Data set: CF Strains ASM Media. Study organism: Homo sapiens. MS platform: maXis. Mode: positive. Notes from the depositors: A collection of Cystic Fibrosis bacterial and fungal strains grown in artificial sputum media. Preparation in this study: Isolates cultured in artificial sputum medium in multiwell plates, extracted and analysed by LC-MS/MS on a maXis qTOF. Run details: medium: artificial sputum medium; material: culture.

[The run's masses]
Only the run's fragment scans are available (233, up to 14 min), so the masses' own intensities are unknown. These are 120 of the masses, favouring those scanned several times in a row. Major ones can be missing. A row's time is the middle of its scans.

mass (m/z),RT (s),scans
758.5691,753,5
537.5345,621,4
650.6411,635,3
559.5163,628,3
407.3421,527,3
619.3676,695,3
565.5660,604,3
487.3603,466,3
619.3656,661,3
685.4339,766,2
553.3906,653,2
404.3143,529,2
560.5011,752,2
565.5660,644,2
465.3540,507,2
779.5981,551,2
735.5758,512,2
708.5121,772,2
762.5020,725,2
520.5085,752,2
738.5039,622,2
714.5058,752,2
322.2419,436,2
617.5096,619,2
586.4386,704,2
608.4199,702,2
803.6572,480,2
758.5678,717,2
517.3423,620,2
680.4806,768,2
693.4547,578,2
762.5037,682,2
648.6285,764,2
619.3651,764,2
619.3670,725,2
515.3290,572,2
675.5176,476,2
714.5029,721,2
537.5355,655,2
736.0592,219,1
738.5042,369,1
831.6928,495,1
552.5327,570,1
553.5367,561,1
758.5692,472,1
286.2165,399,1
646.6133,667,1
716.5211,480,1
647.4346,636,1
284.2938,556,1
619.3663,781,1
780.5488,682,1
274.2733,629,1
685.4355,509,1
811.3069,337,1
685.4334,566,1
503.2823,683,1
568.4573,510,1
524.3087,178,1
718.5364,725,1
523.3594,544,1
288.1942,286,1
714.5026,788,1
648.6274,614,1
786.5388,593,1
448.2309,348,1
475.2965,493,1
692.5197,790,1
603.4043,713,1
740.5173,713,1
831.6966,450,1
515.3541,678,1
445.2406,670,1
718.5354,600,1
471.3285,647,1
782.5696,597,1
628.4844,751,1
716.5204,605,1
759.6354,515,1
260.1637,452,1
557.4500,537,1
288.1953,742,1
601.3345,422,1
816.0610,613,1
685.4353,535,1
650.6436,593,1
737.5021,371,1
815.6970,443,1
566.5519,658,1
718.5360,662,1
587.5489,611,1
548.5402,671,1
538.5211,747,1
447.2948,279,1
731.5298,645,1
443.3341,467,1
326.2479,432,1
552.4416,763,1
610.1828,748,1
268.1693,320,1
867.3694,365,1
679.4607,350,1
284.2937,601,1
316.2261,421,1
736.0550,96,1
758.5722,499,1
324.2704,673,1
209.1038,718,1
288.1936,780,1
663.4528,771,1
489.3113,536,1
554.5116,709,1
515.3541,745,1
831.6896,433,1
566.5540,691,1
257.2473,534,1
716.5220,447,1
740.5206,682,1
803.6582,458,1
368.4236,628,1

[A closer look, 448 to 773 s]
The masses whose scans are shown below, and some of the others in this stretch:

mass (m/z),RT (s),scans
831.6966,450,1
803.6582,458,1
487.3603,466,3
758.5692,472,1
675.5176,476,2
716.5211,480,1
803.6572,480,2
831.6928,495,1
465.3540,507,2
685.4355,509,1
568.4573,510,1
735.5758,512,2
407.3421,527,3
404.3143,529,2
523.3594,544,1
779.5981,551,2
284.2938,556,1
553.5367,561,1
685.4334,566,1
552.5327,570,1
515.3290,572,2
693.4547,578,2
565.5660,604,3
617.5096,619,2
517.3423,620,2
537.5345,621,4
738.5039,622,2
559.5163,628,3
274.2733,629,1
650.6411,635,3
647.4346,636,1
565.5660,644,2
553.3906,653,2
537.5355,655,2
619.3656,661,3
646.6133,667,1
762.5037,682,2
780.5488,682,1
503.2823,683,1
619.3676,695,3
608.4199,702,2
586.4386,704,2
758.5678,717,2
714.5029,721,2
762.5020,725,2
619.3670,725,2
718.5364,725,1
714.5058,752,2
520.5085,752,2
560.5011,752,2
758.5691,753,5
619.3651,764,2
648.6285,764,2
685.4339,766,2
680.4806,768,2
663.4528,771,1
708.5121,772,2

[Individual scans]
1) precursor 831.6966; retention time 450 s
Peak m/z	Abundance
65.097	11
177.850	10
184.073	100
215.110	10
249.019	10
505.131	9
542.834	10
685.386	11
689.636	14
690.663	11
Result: A weak lead: SM 42:0;O4, C47H97N2O8P, [M+H-H2O]+. Confidence 0.58.
Peak formulas, by exact mass: 184.073 C5H15NO4P+

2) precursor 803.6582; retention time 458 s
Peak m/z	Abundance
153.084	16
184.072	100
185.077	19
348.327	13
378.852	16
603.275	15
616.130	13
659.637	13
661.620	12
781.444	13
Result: Best ion formula, uncertain: C45H92N2O7P+. A better scan would help confirm this.

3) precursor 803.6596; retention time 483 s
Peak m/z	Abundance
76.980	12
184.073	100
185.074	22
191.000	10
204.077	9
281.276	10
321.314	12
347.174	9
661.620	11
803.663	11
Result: Best ion formula, uncertain: C45H92N2O7P+. A better scan would help confirm this. Confidence 0.74.
Peak formulas, by exact mass: 803.663 precursor | 321.314 C22H41O+ | 204.077 C8H15NO3P+ | 184.073 C5H15NO4P+

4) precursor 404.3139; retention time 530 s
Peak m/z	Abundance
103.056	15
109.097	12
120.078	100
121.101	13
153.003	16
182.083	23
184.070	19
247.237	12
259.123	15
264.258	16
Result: [M+H]+ of C25H41NO3; probably Phe-C16:0, CCCCCCCCCCCCCCCC(=O)NC(Cc1ccccc1)C(=O)O or a near isomer. Some main peaks are unassigned, so the spectrum may be mixed.

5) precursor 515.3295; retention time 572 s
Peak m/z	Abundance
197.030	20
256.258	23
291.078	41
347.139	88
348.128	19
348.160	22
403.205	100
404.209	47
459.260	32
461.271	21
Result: Best ion formula, uncertain: C31H48O4P+.

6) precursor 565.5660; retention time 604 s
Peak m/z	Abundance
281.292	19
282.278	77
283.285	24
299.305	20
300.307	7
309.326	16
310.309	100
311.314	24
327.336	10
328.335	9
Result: [M+H]+ of C36H72N2O2; probably N-[2-(hexadecanoylamino)ethyl]octadecanamide, CCCCCCCCCCCCCCCCCC(=O)NCCNC(=O)CCCCCCCCCCCCCCC or a near isomer. Confidence 0.75. Class: Fatty Acyls.
Peak formulas, by exact mass: 327.336 C20H43N2O+ | 310.309 C20H40NO+ | 309.326 C20H41N2+ | 299.305 C18H39N2O+ | 282.278 C18H36NO+

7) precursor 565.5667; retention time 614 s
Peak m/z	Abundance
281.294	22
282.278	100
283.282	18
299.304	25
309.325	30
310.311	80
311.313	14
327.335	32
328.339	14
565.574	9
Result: [M+H]+ of C36H72N2O2; probably N-[2-(hexadecanoylamino)ethyl]octadecanamide, CCCCCCCCCCCCCCCCCC(=O)NCCNC(=O)CCCCCCCCCCCCCCC or a near isomer. Confidence 0.71.
Peak formulas, by exact mass: 327.335 C20H43N2O+ | 310.311 C20H40NO+ | 309.325 C20H41N2+ | 299.304 C18H39N2O+ | 282.278 C18H36NO+ | 281.294 C18H37N2+

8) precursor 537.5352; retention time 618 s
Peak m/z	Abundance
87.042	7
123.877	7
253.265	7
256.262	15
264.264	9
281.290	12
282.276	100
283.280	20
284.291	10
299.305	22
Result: Likely formula C34H68N2O2 ([M+H]+, ion C34H69N2O2+). Some main peaks are unassigned, so the spectrum may be mixed.

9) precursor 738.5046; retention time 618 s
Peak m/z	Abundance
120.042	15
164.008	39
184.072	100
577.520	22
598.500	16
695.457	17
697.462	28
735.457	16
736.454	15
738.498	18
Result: Best ion formula, uncertain: C41H73NO8P+. Confidence 0.58.
Peak formulas, by exact mass: 577.520 C37H69O4+

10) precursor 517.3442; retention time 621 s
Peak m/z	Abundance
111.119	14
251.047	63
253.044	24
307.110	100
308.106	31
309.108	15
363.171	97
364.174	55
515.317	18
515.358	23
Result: Likely formula C31H49O4P ([M+H]+, ion C31H50O4P+). A better scan would help confirm this. Confidence 0.88.
Peak formulas, by exact mass: 363.171 C20H28O4P+ | 307.110 C16H20O4P+ | 251.047 C12H12O4P+
Possible structures for C31H49O4P [M+H]+ (probability): CC(C)OP(=O)(Oc1ccc(C(C)(C)C)cc1C(C)(C)C)Oc1ccc(C(C)(C)C)cc1C(C)(C)C (in silico) 0.13 | CCCOP(=O)(Oc1ccc(C(C)(C)C)cc1C(C)(C)C)Oc1ccc(C(C)(C)C)cc1C(C)(C)C (in silico) 0.06 | none of these 0.81

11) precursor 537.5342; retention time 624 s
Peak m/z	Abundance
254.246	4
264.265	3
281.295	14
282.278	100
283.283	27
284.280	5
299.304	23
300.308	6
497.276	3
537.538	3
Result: Tentatively N-[2-(hexadecanoylamino)ethyl]hexadecanamide, CCCCCCCCCCCCCCCC(=O)NCCNC(=O)CCCCCCCCCCCCCCC or a related isomer (C34H68N2O2, [M+H]+). Confidence 0.65. Class: Fatty Acyls.
Peak formulas, by exact mass: 537.538 precursor | 299.304 C18H39N2O+ | 282.278 C18H36NO+ | 281.295 C18H37N2+

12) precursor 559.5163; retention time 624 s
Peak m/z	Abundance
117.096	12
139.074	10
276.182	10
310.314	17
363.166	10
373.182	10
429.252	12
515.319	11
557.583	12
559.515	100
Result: Best ion formula, uncertain: C34H68N2NaO2+. This ion alone may not settle the call.

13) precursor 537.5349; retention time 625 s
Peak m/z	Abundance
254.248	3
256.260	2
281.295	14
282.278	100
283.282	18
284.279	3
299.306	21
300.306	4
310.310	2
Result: Tentatively N-[2-(hexadecanoylamino)ethyl]hexadecanamide, CCCCCCCCCCCCCCCC(=O)NCCNC(=O)CCCCCCCCCCCCCCC or a related isomer (C34H68N2O2, [M+H]+). Confidence 0.68. Class: Fatty Acyls.
Peak formulas, by exact mass: 299.306 C18H39N2O+ | 282.278 C18H36NO+ | 281.295 C18H37N2+

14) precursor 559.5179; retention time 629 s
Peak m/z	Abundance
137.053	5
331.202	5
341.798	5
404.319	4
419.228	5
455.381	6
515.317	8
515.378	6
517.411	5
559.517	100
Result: Best ion formula, uncertain: C34H68N2NaO2+. This ion alone may not settle the call.

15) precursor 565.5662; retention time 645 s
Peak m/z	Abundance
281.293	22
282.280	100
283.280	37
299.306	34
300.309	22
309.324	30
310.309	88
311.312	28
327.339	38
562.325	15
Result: Likely formula C36H72N2O2 ([M+H]+, ion C36H73N2O2+). Confidence 0.72.
Peak formulas, by exact mass: 327.339 C20H43N2O+ | 310.309 C20H40NO+ | 309.324 C20H41N2+ | 299.306 C18H39N2O+ | 282.280 C18H36NO+
Possible structures for C36H72N2O2 [M+H]+ (probability): N-[2-(hexadecanoylamino)ethyl]octadecanamide, CCCCCCCCCCCCCCCCCC(=O)NCCNC(=O)CCCCCCCCCCCCCCC 0.21 | N-[4-(hexadecanoylamino)butyl]hexadecanamide, CCCCCCCCCCCCCCCC(=O)NCCCCNC(=O)CCCCCCCCCCCCCCC 0.10 | none of these 0.69

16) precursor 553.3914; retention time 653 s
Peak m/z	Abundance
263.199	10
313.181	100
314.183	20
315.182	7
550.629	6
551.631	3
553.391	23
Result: Best ion formula, uncertain: C30H58NaO5S+. Confidence 0.71.
Possible structures for C30H58O5S [M+Na]+ (probability): Didodecyl 3,3'-sulphinylbispropionate, CCCCCCCCCCCCOC(=O)CC[S+]([O-])CCC(=O)OCCCCCCCCCCCC 0.37 | none of these 0.63

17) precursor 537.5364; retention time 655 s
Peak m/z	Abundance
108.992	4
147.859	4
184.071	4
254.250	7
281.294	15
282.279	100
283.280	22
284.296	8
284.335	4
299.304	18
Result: Tentatively N-[2-(hexadecanoylamino)ethyl]hexadecanamide, CCCCCCCCCCCCCCCC(=O)NCCNC(=O)CCCCCCCCCCCCCCC or a related isomer (C34H68N2O2, [M+H]+). Confidence 0.67. Class: Fatty Acyls.
Peak formulas, by exact mass: 299.304 C18H39N2O+ | 284.296 C18H38NO+ | 282.279 C18H36NO+ | 281.294 C18H37N2+

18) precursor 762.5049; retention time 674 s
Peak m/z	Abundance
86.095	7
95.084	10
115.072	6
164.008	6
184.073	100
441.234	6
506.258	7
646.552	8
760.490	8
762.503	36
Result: Best ion formula, uncertain: C43H73NO8P+. Confidence 0.75. Class: Glycerophospholipids.
Peak formulas, by exact mass: 762.503 precursor | 184.073 C5H15NO4P+ | 86.095 C5H12N+

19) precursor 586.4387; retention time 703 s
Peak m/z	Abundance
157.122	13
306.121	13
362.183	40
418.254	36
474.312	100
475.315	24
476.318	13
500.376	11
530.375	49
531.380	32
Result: Best ion formula, uncertain: C38H56N3O2+. A better scan would help confirm this. Confidence 0.88.
Peak formulas, by exact mass: 530.375 C34H48N3O2+ (loss of C4H8) | 474.312 C30H40N3O2+ | 157.122 C9H17O2+

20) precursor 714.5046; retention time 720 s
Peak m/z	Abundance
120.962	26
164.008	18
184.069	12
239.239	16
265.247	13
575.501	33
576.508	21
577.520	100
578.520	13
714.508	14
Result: Best ion formula, uncertain: C37H74NNaO8P+. Confidence 0.89. Class: Glycerophospholipids.
Peak formulas, by exact mass: 714.508 precursor | 575.501 C35H68NaO4+ | 164.008 C2H8NNaO4P+

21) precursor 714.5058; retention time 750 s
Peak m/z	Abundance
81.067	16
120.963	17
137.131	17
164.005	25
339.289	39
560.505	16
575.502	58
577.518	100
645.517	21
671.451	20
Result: Best ion formula, uncertain: C37H74NNaO8P+. Confidence 0.55. Class: Glycerophospholipids.
Peak formulas, by exact mass: 577.518 C35H70NaO4+ | 575.502 C35H68NaO4+

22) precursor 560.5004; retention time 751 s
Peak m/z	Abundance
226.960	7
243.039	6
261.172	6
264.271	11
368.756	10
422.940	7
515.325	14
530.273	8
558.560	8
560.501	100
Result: Ion formula C34H67NNaO3+; adduct and structure open. This ion alone may not settle the call.

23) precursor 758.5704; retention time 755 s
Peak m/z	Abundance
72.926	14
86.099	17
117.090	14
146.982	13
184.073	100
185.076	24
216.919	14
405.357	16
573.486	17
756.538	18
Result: Likely the lipid PC 34:2 (C42H80NO8P, [M+H]+). Confidence 0.75.
Peak formulas, by exact mass: 573.486 C37H65O4+ | 405.357 C23H49O5+ | 184.073 C5H15NO4P+

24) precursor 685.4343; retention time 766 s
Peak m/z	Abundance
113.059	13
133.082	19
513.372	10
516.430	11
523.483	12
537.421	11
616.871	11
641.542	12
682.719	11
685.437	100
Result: Ion formula C42H63NaO4P+; adduct and structure open. This ion alone may not settle the call.

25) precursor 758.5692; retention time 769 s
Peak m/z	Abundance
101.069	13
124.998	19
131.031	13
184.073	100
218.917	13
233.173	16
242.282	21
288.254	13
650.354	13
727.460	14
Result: Likely formula C42H80NO8P ([M+H]+, ion C42H81NO8P+).

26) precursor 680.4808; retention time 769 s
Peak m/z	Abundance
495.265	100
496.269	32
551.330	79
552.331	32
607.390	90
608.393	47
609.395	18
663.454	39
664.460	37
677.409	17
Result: [M+NH4]+ of C42H63O4P, probably Tris(2,4-di-tert-butylphenyl)phosphate, CC(C)(C)c1ccc(OP(=O)(Oc2ccc(C(C)(C)C)cc2C(C)(C)C)Oc2ccc(C(C)(C)C)cc2C(C)(C)C)c(C(C)(C)C)c1. Confidence 0.78. Class: Organic phosphoric acids and derivatives.
Peak formulas, by exact mass: 663.454 C42H64O4P+ (loss of NH3) | 607.390 C38H56O4P+ (loss of C4H11N) | 551.330 C34H48O4P+ | 495.265 C30H40O4P+
Possible structures for C42H63O4P [M+NH4]+ (probability): Tris(2,4-di-tert-butylphenyl)phosphate, CC(C)(C)c1ccc(OP(=O)(Oc2ccc(C(C)(C)C)cc2C(C)(C)C)Oc2ccc(C(C)(C)C)cc2C(C)(C)C)c(C(C)(C)C)c1 0.78 | none of these 0.22

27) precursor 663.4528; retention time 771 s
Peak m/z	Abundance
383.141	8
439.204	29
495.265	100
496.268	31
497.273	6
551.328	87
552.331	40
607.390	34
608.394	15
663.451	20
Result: Comes out with scan 26, and together they fit one molecule, C42H63O4P, as [M+NH4]+ there and [M+H]+ here. C42H63O4P, seen as [M+H]+. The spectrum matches Tris(2,4-di-tert-butylphenyl)phosphate, CC(C)(C)c1ccc(OP(=O)(Oc2ccc(C(C)(C)C)cc2C(C)(C)C)Oc2ccc(C(C)(C)C)cc2C(C)(C)C)c(C(C)(C)C)c1 (MSI level 2).
Peak formulas, by exact mass: 663.451 precursor | 607.390 C38H56O4P+ (loss of C4H8) | 551.328 C34H48O4P+ | 495.265 C30H40O4P+ | 439.204 C26H32O4P+ | 383.141 C22H24O4P+

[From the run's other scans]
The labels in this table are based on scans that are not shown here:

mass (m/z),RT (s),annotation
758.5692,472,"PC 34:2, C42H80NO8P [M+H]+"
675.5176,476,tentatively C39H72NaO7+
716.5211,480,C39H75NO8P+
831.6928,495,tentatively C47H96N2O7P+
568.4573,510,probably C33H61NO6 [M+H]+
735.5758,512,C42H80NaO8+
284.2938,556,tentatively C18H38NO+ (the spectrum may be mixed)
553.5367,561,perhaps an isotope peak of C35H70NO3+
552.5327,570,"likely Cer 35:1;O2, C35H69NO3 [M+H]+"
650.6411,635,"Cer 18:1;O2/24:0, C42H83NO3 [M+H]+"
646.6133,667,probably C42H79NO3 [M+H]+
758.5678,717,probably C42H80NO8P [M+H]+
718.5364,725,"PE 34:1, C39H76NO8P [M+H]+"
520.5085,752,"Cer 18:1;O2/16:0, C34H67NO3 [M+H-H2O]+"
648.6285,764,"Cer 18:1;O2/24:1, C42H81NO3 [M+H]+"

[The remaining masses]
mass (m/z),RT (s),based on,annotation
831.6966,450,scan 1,"tentatively SM 42:0;O4, C47H97N2O8P [M+H-H2O]+"
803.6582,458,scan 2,tentatively C45H92N2O7P+
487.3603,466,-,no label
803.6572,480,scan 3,tentatively C45H92N2O7P+
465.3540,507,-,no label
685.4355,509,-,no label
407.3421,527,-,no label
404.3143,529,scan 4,"likely Phe-C16:0 or an isomer, C25H41NO3 [M+H]+ (the spectrum may be mixed)"
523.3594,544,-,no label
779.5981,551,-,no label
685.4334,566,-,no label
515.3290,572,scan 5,tentatively C31H48O4P+
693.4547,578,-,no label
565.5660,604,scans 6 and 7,"likely N-[2-(hexadecanoylamino)ethyl]octadecanamide or an isomer, C36H72N2O2 [M+H]+, usually a lab contaminant"
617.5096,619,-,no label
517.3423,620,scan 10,probably C31H49O4P [M+H]+
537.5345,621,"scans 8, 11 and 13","tentatively N-[2-(hexadecanoylamino)ethyl]hexadecanamide or an isomer, C34H68N2O2 [M+H]+, usually a lab contaminant"
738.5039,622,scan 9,tentatively C41H73NO8P+
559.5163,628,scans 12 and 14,tentatively C34H68N2NaO2+
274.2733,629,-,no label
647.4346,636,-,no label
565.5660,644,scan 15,probably C36H72N2O2 [M+H]+
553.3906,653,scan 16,tentatively C30H58NaO5S+
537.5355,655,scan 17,"tentatively N-[2-(hexadecanoylamino)ethyl]hexadecanamide or an isomer, C34H68N2O2 [M+H]+, usually a lab contaminant"
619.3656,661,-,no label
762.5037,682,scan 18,tentatively C43H73NO8P+
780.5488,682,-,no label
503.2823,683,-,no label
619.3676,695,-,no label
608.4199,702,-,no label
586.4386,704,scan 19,tentatively C38H56N3O2+
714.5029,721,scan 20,tentatively C37H74NNaO8P+
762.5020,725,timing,probably [M+2Na-H]+ of the molecule that gives 718.5364 (PE 34:1)
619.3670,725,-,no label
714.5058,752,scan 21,tentatively C37H74NNaO8P+
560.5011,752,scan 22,probably C34H67NNaO3+
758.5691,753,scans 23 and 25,"likely PC 34:2, C42H80NO8P [M+H]+"
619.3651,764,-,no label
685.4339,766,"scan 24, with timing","probably [M+Na]+ of the molecule that gives 663.4528 (putatively Tris(2,4-di-tert-butylphenyl)phosphate), usually a lab contaminant"
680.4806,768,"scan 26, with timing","probably [M+NH4]+ of the molecule that gives 663.4528 (putatively Tris(2,4-di-tert-butylphenyl)phosphate), usually a lab contaminant"
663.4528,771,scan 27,"putatively Tris(2,4-di-tert-butylphenyl)phosphate, C42H63O4P [M+H]+, usually a lab contaminant"
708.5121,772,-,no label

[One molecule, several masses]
- At 725 s, 2 masses probably come from one molecule, PE 34:1 (C39H76NO8P): 718.5364 [M+H]+ and 762.5020 [M+2Na-H]+.
- At 771 s, 3 masses probably come from one molecule, putatively Tris(2,4-di-tert-butylphenyl)phosphate (C42H63O4P), usually a lab contaminant: 663.4528 [M+H]+, 685.4339 [M+Na]+ and 680.4806 [M+NH4]+.